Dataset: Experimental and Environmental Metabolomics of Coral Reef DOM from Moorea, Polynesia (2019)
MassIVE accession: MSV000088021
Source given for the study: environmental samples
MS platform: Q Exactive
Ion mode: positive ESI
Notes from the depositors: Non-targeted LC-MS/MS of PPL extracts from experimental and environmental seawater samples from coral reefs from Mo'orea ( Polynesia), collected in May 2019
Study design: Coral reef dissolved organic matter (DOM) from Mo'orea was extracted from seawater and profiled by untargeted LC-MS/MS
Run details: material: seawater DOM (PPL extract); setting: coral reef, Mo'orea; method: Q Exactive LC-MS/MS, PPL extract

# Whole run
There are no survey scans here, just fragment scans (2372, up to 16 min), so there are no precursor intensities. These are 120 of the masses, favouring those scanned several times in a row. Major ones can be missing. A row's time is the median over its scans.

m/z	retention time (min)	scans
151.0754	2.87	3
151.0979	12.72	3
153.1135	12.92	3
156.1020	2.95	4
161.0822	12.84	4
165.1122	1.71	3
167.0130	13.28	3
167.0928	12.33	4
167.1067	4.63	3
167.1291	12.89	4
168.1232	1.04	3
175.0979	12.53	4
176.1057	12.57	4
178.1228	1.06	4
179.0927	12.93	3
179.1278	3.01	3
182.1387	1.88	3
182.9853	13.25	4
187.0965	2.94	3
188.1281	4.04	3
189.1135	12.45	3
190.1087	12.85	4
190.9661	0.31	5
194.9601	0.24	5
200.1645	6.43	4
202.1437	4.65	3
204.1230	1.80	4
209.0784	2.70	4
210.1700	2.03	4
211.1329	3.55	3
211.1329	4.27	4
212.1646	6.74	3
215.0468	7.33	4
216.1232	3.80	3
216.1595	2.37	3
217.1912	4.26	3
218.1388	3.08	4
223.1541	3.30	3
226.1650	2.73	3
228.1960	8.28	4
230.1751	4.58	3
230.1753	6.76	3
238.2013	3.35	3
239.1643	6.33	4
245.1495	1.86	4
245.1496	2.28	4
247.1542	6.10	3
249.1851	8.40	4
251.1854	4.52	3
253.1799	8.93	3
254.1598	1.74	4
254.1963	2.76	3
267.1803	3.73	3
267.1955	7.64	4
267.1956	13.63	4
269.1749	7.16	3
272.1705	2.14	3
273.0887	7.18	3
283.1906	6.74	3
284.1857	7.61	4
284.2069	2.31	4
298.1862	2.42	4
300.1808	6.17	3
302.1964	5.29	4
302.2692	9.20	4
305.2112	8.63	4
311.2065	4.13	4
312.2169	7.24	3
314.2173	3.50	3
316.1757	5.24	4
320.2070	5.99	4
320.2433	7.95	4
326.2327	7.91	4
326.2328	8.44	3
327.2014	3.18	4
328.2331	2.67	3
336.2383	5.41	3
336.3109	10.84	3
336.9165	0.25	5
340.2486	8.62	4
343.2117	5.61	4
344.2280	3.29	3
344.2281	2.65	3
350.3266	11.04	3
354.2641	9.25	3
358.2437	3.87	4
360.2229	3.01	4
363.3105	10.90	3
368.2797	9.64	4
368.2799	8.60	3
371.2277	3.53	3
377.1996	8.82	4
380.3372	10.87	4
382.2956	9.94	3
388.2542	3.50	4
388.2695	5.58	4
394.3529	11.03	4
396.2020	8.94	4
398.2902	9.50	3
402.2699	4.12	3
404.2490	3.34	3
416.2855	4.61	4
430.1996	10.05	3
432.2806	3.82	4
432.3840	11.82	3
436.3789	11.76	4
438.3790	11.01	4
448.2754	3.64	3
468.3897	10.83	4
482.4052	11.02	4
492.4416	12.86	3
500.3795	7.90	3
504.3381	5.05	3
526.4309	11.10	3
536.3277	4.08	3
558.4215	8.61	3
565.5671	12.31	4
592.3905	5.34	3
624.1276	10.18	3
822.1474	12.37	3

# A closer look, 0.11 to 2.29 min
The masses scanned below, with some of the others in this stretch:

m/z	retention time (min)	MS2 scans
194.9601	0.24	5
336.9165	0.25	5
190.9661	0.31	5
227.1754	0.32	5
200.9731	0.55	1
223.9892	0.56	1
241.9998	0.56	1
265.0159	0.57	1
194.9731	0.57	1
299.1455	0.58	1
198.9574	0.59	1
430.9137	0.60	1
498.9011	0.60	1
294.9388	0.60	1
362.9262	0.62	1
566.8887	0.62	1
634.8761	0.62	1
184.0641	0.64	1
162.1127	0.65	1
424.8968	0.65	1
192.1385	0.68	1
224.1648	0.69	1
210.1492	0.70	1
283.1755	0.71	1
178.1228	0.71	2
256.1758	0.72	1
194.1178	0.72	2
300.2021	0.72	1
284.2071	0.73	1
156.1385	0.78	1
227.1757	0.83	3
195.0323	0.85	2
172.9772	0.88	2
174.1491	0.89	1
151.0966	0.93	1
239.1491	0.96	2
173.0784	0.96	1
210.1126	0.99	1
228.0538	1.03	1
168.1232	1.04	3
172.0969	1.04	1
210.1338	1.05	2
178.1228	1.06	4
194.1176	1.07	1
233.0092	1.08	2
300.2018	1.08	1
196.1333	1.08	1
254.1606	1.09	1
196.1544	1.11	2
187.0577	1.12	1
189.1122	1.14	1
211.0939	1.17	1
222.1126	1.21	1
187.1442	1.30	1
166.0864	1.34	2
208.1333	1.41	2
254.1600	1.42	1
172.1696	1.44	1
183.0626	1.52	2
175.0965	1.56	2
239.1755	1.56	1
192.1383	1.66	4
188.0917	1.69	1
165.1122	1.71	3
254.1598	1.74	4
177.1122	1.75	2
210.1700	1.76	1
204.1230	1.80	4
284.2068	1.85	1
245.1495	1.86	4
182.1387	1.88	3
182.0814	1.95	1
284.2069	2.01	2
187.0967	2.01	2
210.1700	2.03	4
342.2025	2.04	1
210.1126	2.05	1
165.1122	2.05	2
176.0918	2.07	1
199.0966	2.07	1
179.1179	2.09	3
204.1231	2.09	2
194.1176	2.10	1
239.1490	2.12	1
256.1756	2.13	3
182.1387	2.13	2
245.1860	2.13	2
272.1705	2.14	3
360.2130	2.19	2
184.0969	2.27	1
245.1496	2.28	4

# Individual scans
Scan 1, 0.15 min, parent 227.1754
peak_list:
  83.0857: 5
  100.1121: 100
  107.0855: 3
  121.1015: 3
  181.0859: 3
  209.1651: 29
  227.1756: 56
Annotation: Ion formula C12H23N2O2+; adduct and structure open.
Fragment ions:
83.0857: C6H11+
100.1121: C6H14N+
209.1651: C12H21N2O+
227.1756: C12H23N2O2+ (precursor)

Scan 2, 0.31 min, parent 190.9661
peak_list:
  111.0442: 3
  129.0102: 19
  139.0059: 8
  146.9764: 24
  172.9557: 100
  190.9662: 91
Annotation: C7H5Cl2O2+; most likely C7H4Cl2O2 as [M+H]+. No structure assigned.
Fragment ions:
146.9764: C6H5Cl2+
172.9557: C7H3Cl2O+
190.9662: C7H5Cl2O2+ (precursor)
Candidates for C7H4Cl2O2 [M+H]+, with the chance of each:
2,4-Dichlorobenzoic acid, O=C(O)c1ccc(Cl)cc1Cl (30%)
2,6-dichlorobenzoic acid, O=C(O)c1c(Cl)cccc1Cl (10%)
2,5-dichlorobenzoic acid, O=C(O)c1cc(Cl)ccc1Cl (9%)
3,4-dichlorobenzoic acid, O=C(O)c1ccc(Cl)c(Cl)c1 (5%)
2,3-dichlorobenzoic acid, O=C(O)c1cccc(Cl)c1Cl (5%)
none of these (41%)

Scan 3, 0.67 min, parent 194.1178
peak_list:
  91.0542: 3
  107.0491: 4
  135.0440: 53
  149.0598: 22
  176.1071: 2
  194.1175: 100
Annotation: Ion formula C11H16NO2+; adduct and structure open.
Fragment ions:
91.0542: C7H7+
107.0491: C7H7O+
135.0440: C8H7O2+
149.0598: C9H9O2+
194.1175: C11H16NO2+ (precursor)

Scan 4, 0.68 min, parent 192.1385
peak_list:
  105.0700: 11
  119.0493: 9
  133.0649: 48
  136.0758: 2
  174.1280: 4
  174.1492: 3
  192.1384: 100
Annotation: Ion formula C12H18NO+; adduct and structure open.
Fragment ions:
105.0700: C8H9+
119.0493: C8H7O+
133.0649: C9H9O+
136.0758: C8H10NO+
174.1280: C12H16N+
192.1384: C12H18NO+ (precursor)
Candidates for C12H18NO [M]+, with the chance of each:
trimethyl-[2-(4-methylphenyl)-2-oxoethyl]azanium, Cc1ccc(C(=O)C[N+](C)(C)C)cc1 (25%)
none of these (75%)

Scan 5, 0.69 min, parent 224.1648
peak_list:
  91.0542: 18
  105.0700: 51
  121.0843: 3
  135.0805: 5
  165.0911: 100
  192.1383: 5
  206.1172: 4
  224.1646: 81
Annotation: Ion formula C13H22NO2+; adduct and structure open.
Fragment ions:
91.0542: C7H7+
105.0700: C8H9+
135.0805: C9H11O+
165.0911: C10H13O2+
192.1383: C12H18NO+
224.1646: C13H22NO2+ (precursor)

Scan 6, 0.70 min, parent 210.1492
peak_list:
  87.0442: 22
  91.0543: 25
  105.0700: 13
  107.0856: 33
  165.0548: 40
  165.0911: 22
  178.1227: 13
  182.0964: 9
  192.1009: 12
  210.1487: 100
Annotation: C12H20NO2+; most likely C12H19NO2 as [M+H]+. No structure assigned. This scan alone may not settle the call.
Fragment ions:
87.0442: C4H7O2+
91.0543: C7H7+
105.0700: C8H9+
107.0856: C8H11+
165.0911: C10H13O2+
178.1227: C11H16NO+
210.1487: C12H20NO2+ (precursor)

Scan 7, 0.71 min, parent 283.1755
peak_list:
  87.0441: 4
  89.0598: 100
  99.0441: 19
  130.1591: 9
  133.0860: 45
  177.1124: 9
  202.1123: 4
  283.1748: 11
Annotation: Putatively Hexaethylene glycol (C12H26O7, [M+H]+): OCCOCCOCCOCCOCCOCCO. (Organic oxygen compounds > Organooxygen compounds).
Fragment ions:
87.0441: C4H7O2+
89.0598: C4H9O2+ (*CCOCCO)
133.0860: C6H13O3+ (*CCOCCOCCO)
177.1124: C8H17O4+ (*CCOCCOCCOCCO)
283.1748: C12H27O7+ (precursor)

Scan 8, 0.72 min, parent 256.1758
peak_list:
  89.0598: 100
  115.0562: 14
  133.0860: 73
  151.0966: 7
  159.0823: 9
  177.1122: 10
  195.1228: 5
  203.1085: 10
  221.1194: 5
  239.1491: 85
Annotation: C10H22O6, seen as [M+NH4]+; assigned to pentaethylene glycol, OCCOCCOCCOCCOCCO. Likely class: Organooxygen compounds.
Fragment ions:
89.0598: C4H9O2+ (*CCOCCO)
133.0860: C6H13O3+ (*CCOCCOCCO)
151.0966: C6H15O4+ (*OCCOCCOCCO)
177.1122: C8H17O4+ (*CCOCCOCCOCCO)
195.1228: C8H19O5+ (*OCCOCCOCCOCCO)
239.1491: C10H23O6+
Candidates for C10H22O6 [M+NH4]+, with the chance of each:
pentaethylene glycol, OCCOCCOCCOCCOCCO (91%)
none of these (9%)

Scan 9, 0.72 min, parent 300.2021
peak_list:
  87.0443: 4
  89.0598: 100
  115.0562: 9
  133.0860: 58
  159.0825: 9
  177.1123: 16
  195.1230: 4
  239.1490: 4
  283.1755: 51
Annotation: C12H26O7, seen as [M+NH4]+; assigned to Hexaethylene glycol, OCCOCCOCCOCCOCCOCCO. Likely class: Organooxygen compounds.
Fragment ions:
89.0598: C4H9O2+ (*CCOCCO)
133.0860: C6H13O3+ (*CCOCCOCCO)
195.1230: C8H19O5+ (*OCCOCCOCCOCCO)
283.1755: C12H27O7+
Candidates for C12H26O7 [M+NH4]+, with the chance of each:
Hexaethylene glycol, OCCOCCOCCOCCOCCOCCO (94%)
none of these (6%)

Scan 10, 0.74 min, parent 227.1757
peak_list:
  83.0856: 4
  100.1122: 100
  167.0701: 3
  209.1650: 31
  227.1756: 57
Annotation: Ion formula C12H23N2O2+; adduct and structure open.
Fragment ions:
83.0856: C6H11+
100.1122: C6H14N+
209.1650: C12H21N2O+
227.1756: C12H23N2O2+ (precursor)

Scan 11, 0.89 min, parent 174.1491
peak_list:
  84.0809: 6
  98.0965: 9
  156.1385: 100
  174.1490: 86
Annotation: C9H20NO2+; most likely C9H19NO2 as [M+H]+. No structure assigned.
Fragment ions:
84.0809: C5H10N+
98.0965: C6H12N+
156.1385: C9H18NO+
174.1490: C9H20NO2+ (precursor)

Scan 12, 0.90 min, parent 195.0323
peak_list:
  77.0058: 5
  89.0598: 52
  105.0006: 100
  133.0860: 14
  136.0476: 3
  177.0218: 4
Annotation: Tentative composition C6H11O5S+.
Fragment ions:
77.0058: C2H5OS+
89.0598: C4H9O2+
105.0006: C3H5O2S+
177.0218: C6H9O4S+

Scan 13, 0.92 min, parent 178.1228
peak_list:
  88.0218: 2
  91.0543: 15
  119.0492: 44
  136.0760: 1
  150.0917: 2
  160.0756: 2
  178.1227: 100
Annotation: Ion formula C11H16NO+; adduct and structure open.
Fragment ions:
91.0543: C7H7+
119.0492: C8H7O+
150.0917: C9H12NO+
178.1227: C11H16NO+ (precursor)
Candidates for C11H16NO [M]+, with the chance of each:
trimethyl(phenacyl)azanium, C[N+](C)(C)CC(=O)c1ccccc1 (51%)
none of these (49%)

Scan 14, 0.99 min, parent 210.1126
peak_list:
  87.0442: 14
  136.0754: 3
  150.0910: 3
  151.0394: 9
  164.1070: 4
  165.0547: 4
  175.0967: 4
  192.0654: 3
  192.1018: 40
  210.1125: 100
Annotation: C11H16NO3+; most likely C11H15NO3 as [M+H]+. No structure assigned.
Fragment ions:
87.0442: C4H7O2+
136.0754: C8H10NO+
150.0910: C9H12NO+
151.0394: C8H7O3+
164.1070: C10H14NO+
165.0547: C9H9O3+
192.1018: C11H14NO2+
210.1125: C11H16NO3+ (precursor)

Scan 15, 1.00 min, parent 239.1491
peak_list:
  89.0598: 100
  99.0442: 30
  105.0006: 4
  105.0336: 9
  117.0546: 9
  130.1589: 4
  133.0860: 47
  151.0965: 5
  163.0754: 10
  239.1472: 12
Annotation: C10H23O6+; most likely C10H22O6 as [M+H]+. No structure assigned.
Fragment ions:
89.0598: C4H9O2+
99.0442: C5H7O2+
105.0336: C7H5O+
117.0546: C5H9O3+
133.0860: C6H13O3+
151.0965: C6H15O4+
239.1472: C10H23O6+ (precursor)
Candidates for C10H22O6 [M+H]+, with the chance of each:
pentaethylene glycol, OCCOCCOCCOCCOCCO (40%)
none of these (60%)

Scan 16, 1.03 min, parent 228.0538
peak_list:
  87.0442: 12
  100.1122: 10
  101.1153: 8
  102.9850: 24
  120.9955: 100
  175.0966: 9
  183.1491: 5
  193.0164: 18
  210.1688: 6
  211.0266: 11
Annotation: Ion formula C6H14NO6S+; adduct and structure open.
Fragment ions:
87.0442: C4H7O2+
102.9850: C3H3O2S+
120.9955: C3H5O3S+
193.0164: C6H9O5S+
211.0266: C6H11O6S+

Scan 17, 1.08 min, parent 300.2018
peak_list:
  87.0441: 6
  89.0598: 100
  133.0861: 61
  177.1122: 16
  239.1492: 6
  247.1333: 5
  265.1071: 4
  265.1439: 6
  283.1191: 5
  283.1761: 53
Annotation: C12H26O7, seen as [M+NH4]+; assigned to Hexaethylene glycol, OCCOCCOCCOCCOCCOCCO. Likely class: Organooxygen compounds.
Fragment ions:
87.0441: C4H7O2+
89.0598: C4H9O2+ (*CCOCCO)
133.0861: C6H13O3+ (*CCOCCOCCO)
239.1492: C10H23O6+ (*OCCOCCOCCOCCOCCO)
283.1761: C12H27O7+
Candidates for C12H26O7 [M+NH4]+, with the chance of each:
Hexaethylene glycol, OCCOCCOCCOCCOCCOCCO (93%)
none of these (7%)

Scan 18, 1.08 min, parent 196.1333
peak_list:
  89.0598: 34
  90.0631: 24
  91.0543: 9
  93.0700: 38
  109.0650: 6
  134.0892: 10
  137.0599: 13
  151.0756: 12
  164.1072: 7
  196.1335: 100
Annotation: Ion formula C11H18NO2+; adduct and structure open.
Fragment ions:
91.0543: C7H7+
93.0700: C7H9+
109.0650: C7H9O+
137.0599: C8H9O2+
151.0756: C9H11O2+
164.1072: C10H14NO+
196.1335: C11H18NO2+ (precursor)

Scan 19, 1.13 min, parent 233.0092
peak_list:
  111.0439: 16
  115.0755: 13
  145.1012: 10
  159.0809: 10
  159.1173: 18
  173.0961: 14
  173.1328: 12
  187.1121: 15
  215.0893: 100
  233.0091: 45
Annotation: Ion formula C6H10NaO6S+; adduct and structure open. Another ion of the same compound would help confirm this.

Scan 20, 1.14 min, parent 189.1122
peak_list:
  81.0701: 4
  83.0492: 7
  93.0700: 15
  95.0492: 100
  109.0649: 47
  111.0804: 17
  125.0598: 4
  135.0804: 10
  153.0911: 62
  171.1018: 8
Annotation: Ion formula C9H17O4+; adduct and structure open.
Fragment ions:
81.0701: C6H9+
83.0492: C5H7O+
93.0700: C7H9+
95.0492: C6H7O+
109.0649: C7H9O+
111.0804: C7H11O+
125.0598: C7H9O2+
135.0804: C9H11O+
153.0911: C9H13O2+
171.1018: C9H15O3+

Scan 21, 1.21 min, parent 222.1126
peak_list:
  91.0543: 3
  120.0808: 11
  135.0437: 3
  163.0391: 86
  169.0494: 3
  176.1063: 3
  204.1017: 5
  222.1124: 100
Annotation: C12H16NO3+; most likely C12H15NO3 as [M+H]+. No structure assigned.
Fragment ions:
120.0808: C8H10N+
163.0391: C9H7O3+
204.1017: C12H14NO2+
222.1124: C12H16NO3+ (precursor)

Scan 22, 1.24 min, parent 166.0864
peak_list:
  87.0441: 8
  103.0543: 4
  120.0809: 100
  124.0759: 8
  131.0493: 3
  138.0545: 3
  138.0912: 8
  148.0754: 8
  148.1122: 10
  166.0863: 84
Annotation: Ion formula C9H12NO2+; adduct and structure open.
Fragment ions:
87.0441: C4H7O2+
103.0543: C8H7+
120.0809: C8H10N+
124.0759: C7H10NO+
138.0912: C8H12NO+
148.0754: C9H10NO+
166.0863: C9H12NO2+ (precursor)

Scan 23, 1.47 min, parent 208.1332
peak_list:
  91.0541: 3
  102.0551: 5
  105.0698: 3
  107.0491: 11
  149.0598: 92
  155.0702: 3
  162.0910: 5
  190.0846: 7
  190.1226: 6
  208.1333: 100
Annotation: Ion formula C12H18NO2+; adduct and structure open.
Fragment ions:
102.0551: C4H8NO2+
107.0491: C7H7O+
149.0598: C9H9O2+
162.0910: C10H12NO+
190.1226: C12H16NO+
208.1333: C12H18NO2+ (precursor)

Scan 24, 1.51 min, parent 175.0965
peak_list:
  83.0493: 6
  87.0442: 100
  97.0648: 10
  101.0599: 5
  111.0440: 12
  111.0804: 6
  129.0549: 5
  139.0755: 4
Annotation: Ion formula C8H15O4+; adduct and structure open.
Fragment ions:
83.0493: C5H7O+
87.0442: C4H7O2+
97.0648: C6H9O+
101.0599: C5H9O2+
111.0440: C6H7O2+
111.0804: C7H11O+
129.0549: C6H9O3+

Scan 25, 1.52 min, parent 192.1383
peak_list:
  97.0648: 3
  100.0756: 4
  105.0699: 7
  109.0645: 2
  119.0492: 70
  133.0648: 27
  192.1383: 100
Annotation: Ion formula C12H18NO+; adduct and structure open. Likely class: Benzene and substituted derivatives.
Fragment ions:
97.0648: C6H9O+
100.0756: C5H10NO+
105.0699: C8H9+
119.0492: C8H7O+
133.0648: C9H9O+
192.1383: C12H18NO+ (precursor)

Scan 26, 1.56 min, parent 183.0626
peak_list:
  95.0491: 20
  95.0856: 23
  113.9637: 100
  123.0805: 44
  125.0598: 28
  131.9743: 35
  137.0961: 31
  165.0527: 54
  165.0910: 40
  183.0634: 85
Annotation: Tentative composition C7H12NaO4+. Another ion of the same compound would help confirm this.

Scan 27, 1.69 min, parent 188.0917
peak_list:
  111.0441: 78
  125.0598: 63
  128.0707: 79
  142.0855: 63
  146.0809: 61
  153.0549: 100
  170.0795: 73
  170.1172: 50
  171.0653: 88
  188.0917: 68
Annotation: Ion formula C8H14NO4+; adduct and structure open.
Fragment ions:
111.0441: C6H7O2+
125.0598: C7H9O2+
128.0707: C6H10NO2+
142.0855: C7H12NO2+
146.0809: C6H12NO3+
153.0549: C8H9O3+
171.0653: C8H11O4+
188.0917: C8H14NO4+ (precursor)

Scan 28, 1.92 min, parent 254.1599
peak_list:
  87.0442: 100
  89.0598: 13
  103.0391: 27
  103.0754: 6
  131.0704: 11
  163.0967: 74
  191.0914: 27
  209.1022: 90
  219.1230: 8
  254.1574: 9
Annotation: Ion formula C10H24NO6+; adduct and structure open.
Fragment ions:
87.0442: C4H7O2+
89.0598: C4H9O2+
103.0391: C4H7O3+
103.0754: C5H11O2+
131.0704: C6H11O3+
163.0967: C7H15O4+
191.0914: C8H15O5+
209.1022: C8H17O6+
219.1230: C10H19O5+
254.1574: C10H24NO6+ (precursor)

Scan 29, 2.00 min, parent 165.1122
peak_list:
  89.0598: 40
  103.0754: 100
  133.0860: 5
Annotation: Ion formula C7H17O4+; adduct and structure open. Likely class: Organooxygen compounds.
Fragment ions:
89.0598: C4H9O2+
103.0754: C5H11O2+
133.0860: C6H13O3+

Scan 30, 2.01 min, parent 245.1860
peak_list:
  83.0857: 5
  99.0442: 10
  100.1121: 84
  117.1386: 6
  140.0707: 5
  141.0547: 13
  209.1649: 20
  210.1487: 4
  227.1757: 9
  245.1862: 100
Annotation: C12H25N2O3+; most likely C12H24N2O3 as [M+H]+. No structure assigned.
Fragment ions:
83.0857: C6H11+
99.0442: C5H7O2+
100.1121: C6H14N+
117.1386: C6H17N2+
209.1649: C12H21N2O+
210.1487: C12H20NO2+
227.1757: C12H23N2O2+
245.1862: C12H25N2O3+ (precursor)
Candidates for C12H24N2O3 [M+H]+, with the chance of each:
6-(6-aminohexylamino)-6-oxohexanoic acid, NCCCCCCNC(=O)CCCCC(=O)O (in silico) (22%)
none of these (78%)

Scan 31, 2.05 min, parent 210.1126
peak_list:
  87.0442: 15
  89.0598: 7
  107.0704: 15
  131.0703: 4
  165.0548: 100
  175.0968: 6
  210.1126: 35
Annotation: Ion formula C11H16NO3+; adduct and structure open.
Fragment ions:
87.0442: C4H7O2+
107.0704: C4H11O3+
165.0548: C9H9O3+
210.1126: C11H16NO3+ (precursor)

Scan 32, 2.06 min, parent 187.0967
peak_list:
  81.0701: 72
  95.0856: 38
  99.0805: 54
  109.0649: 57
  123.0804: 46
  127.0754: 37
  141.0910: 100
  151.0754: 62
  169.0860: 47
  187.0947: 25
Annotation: Ion formula C9H15O4+; adduct and structure open.
Fragment ions:
81.0701: C6H9+
95.0856: C7H11+
99.0805: C6H11O+
109.0649: C7H9O+
123.0804: C8H11O+
127.0754: C7H11O2+
141.0910: C8H13O2+
151.0754: C9H11O2+
169.0860: C9H13O3+
187.0947: C9H15O4+ (precursor)

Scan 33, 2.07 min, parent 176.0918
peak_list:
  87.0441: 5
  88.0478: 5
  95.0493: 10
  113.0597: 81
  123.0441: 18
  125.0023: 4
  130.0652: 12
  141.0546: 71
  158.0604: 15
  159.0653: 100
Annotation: C7H14NO4+; most likely C7H10O4 as [M+NH4]+. No structure assigned.
Fragment ions:
87.0441: C4H7O2+
95.0493: C6H7O+
113.0597: C6H9O2+
123.0441: C7H7O2+
141.0546: C7H9O3+
159.0653: C7H11O4+

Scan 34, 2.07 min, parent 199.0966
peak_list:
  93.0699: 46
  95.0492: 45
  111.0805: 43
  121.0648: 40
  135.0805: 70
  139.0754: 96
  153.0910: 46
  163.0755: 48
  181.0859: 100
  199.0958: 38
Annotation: C10H15O4+; most likely C10H14O4 as [M+H]+. No structure assigned.
Fragment ions:
93.0699: C7H9+
95.0492: C6H7O+
111.0805: C7H11O+
121.0648: C8H9O+
135.0805: C9H11O+
139.0754: C8H11O2+
153.0910: C9H13O2+
163.0755: C10H11O2+
181.0859: C10H13O3+
199.0958: C10H15O4+ (precursor)

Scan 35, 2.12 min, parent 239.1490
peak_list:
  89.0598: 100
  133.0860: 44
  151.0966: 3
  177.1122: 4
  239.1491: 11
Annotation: Ion formula C10H23O6+; adduct and structure open. Likely class: Organooxygen compounds. May be an in-source fragment.
Fragment ions:
89.0598: C4H9O2+
133.0860: C6H13O3+
177.1122: C8H17O4+
239.1491: C10H23O6+ (precursor)

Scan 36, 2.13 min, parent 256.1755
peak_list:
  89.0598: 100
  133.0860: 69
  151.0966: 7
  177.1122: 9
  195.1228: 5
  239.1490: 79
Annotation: C10H22O6, seen as [M+NH4]+; assigned to pentaethylene glycol, OCCOCCOCCOCCOCCO. Likely class: Organooxygen compounds.
Fragment ions:
89.0598: C4H9O2+ (*CCOCCO)
133.0860: C6H13O3+ (*CCOCCOCCO)
151.0966: C6H15O4+ (*OCCOCCOCCO)
177.1122: C8H17O4+ (*CCOCCOCCOCCO)
195.1228: C8H19O5+ (*OCCOCCOCCOCCO)
239.1490: C10H23O6+
Candidates for C10H22O6 [M+NH4]+, with the chance of each:
pentaethylene glycol, OCCOCCOCCOCCOCCO (91%)
none of these (9%)

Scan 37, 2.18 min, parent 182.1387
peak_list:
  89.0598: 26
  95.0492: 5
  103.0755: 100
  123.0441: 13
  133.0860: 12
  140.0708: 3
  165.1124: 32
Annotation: [M+NH4]+ of C7H16O4, probably Triethylene glycol monomethyl ether, COCCOCCOCCO. Likely class: Organooxygen compounds.
Fragment ions:
89.0598: C4H9O2+
95.0492: C6H7O+
103.0755: C5H11O2+ (*CCOCCOC)
133.0860: C6H13O3+
165.1124: C7H17O4+
Candidates for C7H16O4 [M+NH4]+, with the chance of each:
Triethylene glycol monomethyl ether, COCCOCCOCCO (80%)
none of these (20%)

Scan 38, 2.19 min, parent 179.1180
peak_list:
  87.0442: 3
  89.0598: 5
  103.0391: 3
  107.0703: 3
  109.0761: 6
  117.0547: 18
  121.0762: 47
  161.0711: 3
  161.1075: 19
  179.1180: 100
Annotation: Ion formula C10H15N2O+; adduct and structure open.
Fragment ions:
109.0761: C6H9N2+
121.0762: C7H9N2+
161.1075: C10H13N2+
179.1180: C10H15N2O+ (precursor)

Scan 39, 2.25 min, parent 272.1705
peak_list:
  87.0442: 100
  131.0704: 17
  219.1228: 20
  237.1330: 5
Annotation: C10H26NO7+; most likely C10H22O7 as [M+NH4]+. No structure assigned.
Fragment ions:
87.0442: C4H7O2+
131.0704: C6H11O3+
219.1228: C10H19O5+
237.1330: C10H21O6+

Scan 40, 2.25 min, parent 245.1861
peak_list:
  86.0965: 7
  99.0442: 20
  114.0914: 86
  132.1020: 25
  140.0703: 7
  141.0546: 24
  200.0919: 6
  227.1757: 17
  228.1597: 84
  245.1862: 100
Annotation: [M+H]+ of C12H24N2O3, probably N-(6-aminohexanoyl)-6-aminohexanoic acid, NCCCCCC(=O)NCCCCCC(=O)O. Likely class: Fatty Acyls.
Fragment ions:
86.0965: C5H12N+ (*CCCCCN)
99.0442: C5H7O2+
114.0914: C6H12NO+ (*C(=O)CCCCCN)
132.1020: C6H14NO2+ (*NCCCCCC(=O)O)
227.1757: C12H23N2O2+
228.1597: C12H22NO3+
245.1862: C12H25N2O3+ (precursor)
Candidates for C12H24N2O3 [M+H]+, with the chance of each:
N-(6-aminohexanoyl)-6-aminohexanoic acid, NCCCCCC(=O)NCCCCCC(=O)O (71%)
none of these (29%)

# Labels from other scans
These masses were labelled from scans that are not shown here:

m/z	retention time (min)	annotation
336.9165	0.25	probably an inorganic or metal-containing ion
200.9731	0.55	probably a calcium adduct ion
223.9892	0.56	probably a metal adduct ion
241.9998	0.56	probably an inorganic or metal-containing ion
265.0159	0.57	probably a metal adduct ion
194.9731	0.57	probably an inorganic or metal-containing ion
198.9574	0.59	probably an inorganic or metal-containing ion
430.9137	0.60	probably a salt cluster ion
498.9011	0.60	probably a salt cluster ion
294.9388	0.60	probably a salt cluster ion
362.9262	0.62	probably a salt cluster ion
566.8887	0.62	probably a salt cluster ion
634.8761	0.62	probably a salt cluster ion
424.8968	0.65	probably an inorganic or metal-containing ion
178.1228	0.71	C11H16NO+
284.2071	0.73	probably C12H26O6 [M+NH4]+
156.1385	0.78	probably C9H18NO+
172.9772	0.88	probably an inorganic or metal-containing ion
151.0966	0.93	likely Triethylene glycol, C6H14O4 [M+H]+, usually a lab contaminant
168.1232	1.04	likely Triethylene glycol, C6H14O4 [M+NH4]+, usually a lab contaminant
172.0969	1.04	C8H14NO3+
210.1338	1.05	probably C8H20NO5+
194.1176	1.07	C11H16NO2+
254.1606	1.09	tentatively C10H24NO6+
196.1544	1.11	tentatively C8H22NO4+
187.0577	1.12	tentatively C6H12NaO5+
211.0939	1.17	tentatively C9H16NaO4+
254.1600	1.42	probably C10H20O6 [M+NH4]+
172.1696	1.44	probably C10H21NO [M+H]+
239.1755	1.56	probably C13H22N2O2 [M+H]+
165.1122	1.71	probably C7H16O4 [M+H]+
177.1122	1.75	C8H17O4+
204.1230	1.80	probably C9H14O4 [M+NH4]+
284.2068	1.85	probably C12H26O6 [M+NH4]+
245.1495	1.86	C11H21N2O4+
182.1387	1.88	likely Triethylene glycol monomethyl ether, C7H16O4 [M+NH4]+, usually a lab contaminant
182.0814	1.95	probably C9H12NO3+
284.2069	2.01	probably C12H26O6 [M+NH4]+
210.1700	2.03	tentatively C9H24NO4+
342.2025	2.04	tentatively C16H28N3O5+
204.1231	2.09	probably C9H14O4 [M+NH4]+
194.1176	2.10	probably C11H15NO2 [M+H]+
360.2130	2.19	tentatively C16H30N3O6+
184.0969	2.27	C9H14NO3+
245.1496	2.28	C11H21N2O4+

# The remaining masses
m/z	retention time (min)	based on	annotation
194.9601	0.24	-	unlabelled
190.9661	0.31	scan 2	probably C7H4Cl2O2 [M+H]+
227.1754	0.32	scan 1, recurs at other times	C12H23N2O2+ (perhaps background, or a peak's tail)
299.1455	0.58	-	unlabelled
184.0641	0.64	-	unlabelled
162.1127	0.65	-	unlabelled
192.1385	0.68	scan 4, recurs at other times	C12H18NO+ (perhaps background, or a peak's tail)
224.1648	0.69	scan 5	C13H22NO2+
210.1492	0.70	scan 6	probably C12H19NO2 [M+H]+
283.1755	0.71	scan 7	putatively Hexaethylene glycol, C12H26O7 [M+H]+, usually a lab contaminant
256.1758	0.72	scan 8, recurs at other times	pentaethylene glycol, C10H22O6 [M+NH4]+, usually a lab contaminant (perhaps background, or a peak's tail)
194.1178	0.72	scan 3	C11H16NO2+
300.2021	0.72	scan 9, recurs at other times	Hexaethylene glycol, C12H26O7 [M+NH4]+, usually a lab contaminant (perhaps background, or a peak's tail)
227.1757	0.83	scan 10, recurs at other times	C12H23N2O2+ (perhaps background, or a peak's tail)
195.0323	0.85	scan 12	tentatively C6H11O5S+
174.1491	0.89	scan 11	probably C9H19NO2 [M+H]+
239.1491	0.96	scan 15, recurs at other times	probably C10H22O6 [M+H]+ (perhaps background, or a peak's tail)
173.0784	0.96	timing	probably [M+Na]+ of the molecule that gives 151.0966 (likely Triethylene glycol), usually a lab contaminant
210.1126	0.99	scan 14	probably C11H15NO3 [M+H]+
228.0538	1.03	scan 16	C6H14NO6S+
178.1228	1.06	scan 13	C11H16NO+
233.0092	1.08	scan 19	probably C6H10NaO6S+
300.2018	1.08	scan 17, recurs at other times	Hexaethylene glycol, C12H26O7 [M+NH4]+, usually a lab contaminant (perhaps background, or a peak's tail)
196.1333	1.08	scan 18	C11H18NO2+
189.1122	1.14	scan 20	C9H17O4+
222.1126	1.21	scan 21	probably C12H15NO3 [M+H]+
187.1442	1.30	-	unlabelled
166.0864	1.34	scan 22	C9H12NO2+
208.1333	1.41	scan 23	C12H18NO2+
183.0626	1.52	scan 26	tentatively C7H12NaO4+
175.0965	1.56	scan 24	C8H15O4+
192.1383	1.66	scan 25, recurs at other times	C12H18NO+ (perhaps background, or a peak's tail)
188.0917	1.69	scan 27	C8H14NO4+
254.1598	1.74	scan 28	C10H24NO6+
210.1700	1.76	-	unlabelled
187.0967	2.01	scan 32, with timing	probably [M+H]+ of the molecule that gives 204.1231 (C9H14O4)
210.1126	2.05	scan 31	C11H16NO3+
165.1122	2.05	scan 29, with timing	probably [M+H]+ of the molecule that gives 182.1387 (likely Triethylene glycol monomethyl ether), usually a lab contaminant
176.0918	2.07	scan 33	probably C7H10O4 [M+NH4]+
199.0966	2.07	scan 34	probably C10H14O4 [M+H]+
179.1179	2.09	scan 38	C10H15N2O+
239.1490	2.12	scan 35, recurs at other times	C10H23O6+ (perhaps background, or a peak's tail)
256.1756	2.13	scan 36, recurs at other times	pentaethylene glycol, C10H22O6 [M+NH4]+, usually a lab contaminant (perhaps background, or a peak's tail)
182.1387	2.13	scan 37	likely Triethylene glycol monomethyl ether, C7H16O4 [M+NH4]+, usually a lab contaminant
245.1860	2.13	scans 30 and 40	likely N-(6-aminohexanoyl)-6-aminohexanoic acid, C12H24N2O3 [M+H]+, usually a lab contaminant
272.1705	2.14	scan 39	probably C10H22O7 [M+NH4]+

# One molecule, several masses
- At 0.93 min, 2 masses probably come from one molecule, likely Triethylene glycol (C6H14O4), usually a lab contaminant: 151.0966 [M+H]+ and 173.0784 [M+Na]+.
- At 2.09 min, 2 masses probably come from one molecule, C9H14O4: 204.1231 [M+NH4]+ and 187.0967 [M+H]+.
- At 2.13 min, 2 masses probably come from one molecule, likely Triethylene glycol monomethyl ether (C7H16O4), usually a lab contaminant: 182.1387 [M+NH4]+ and 165.1122 [M+H]+.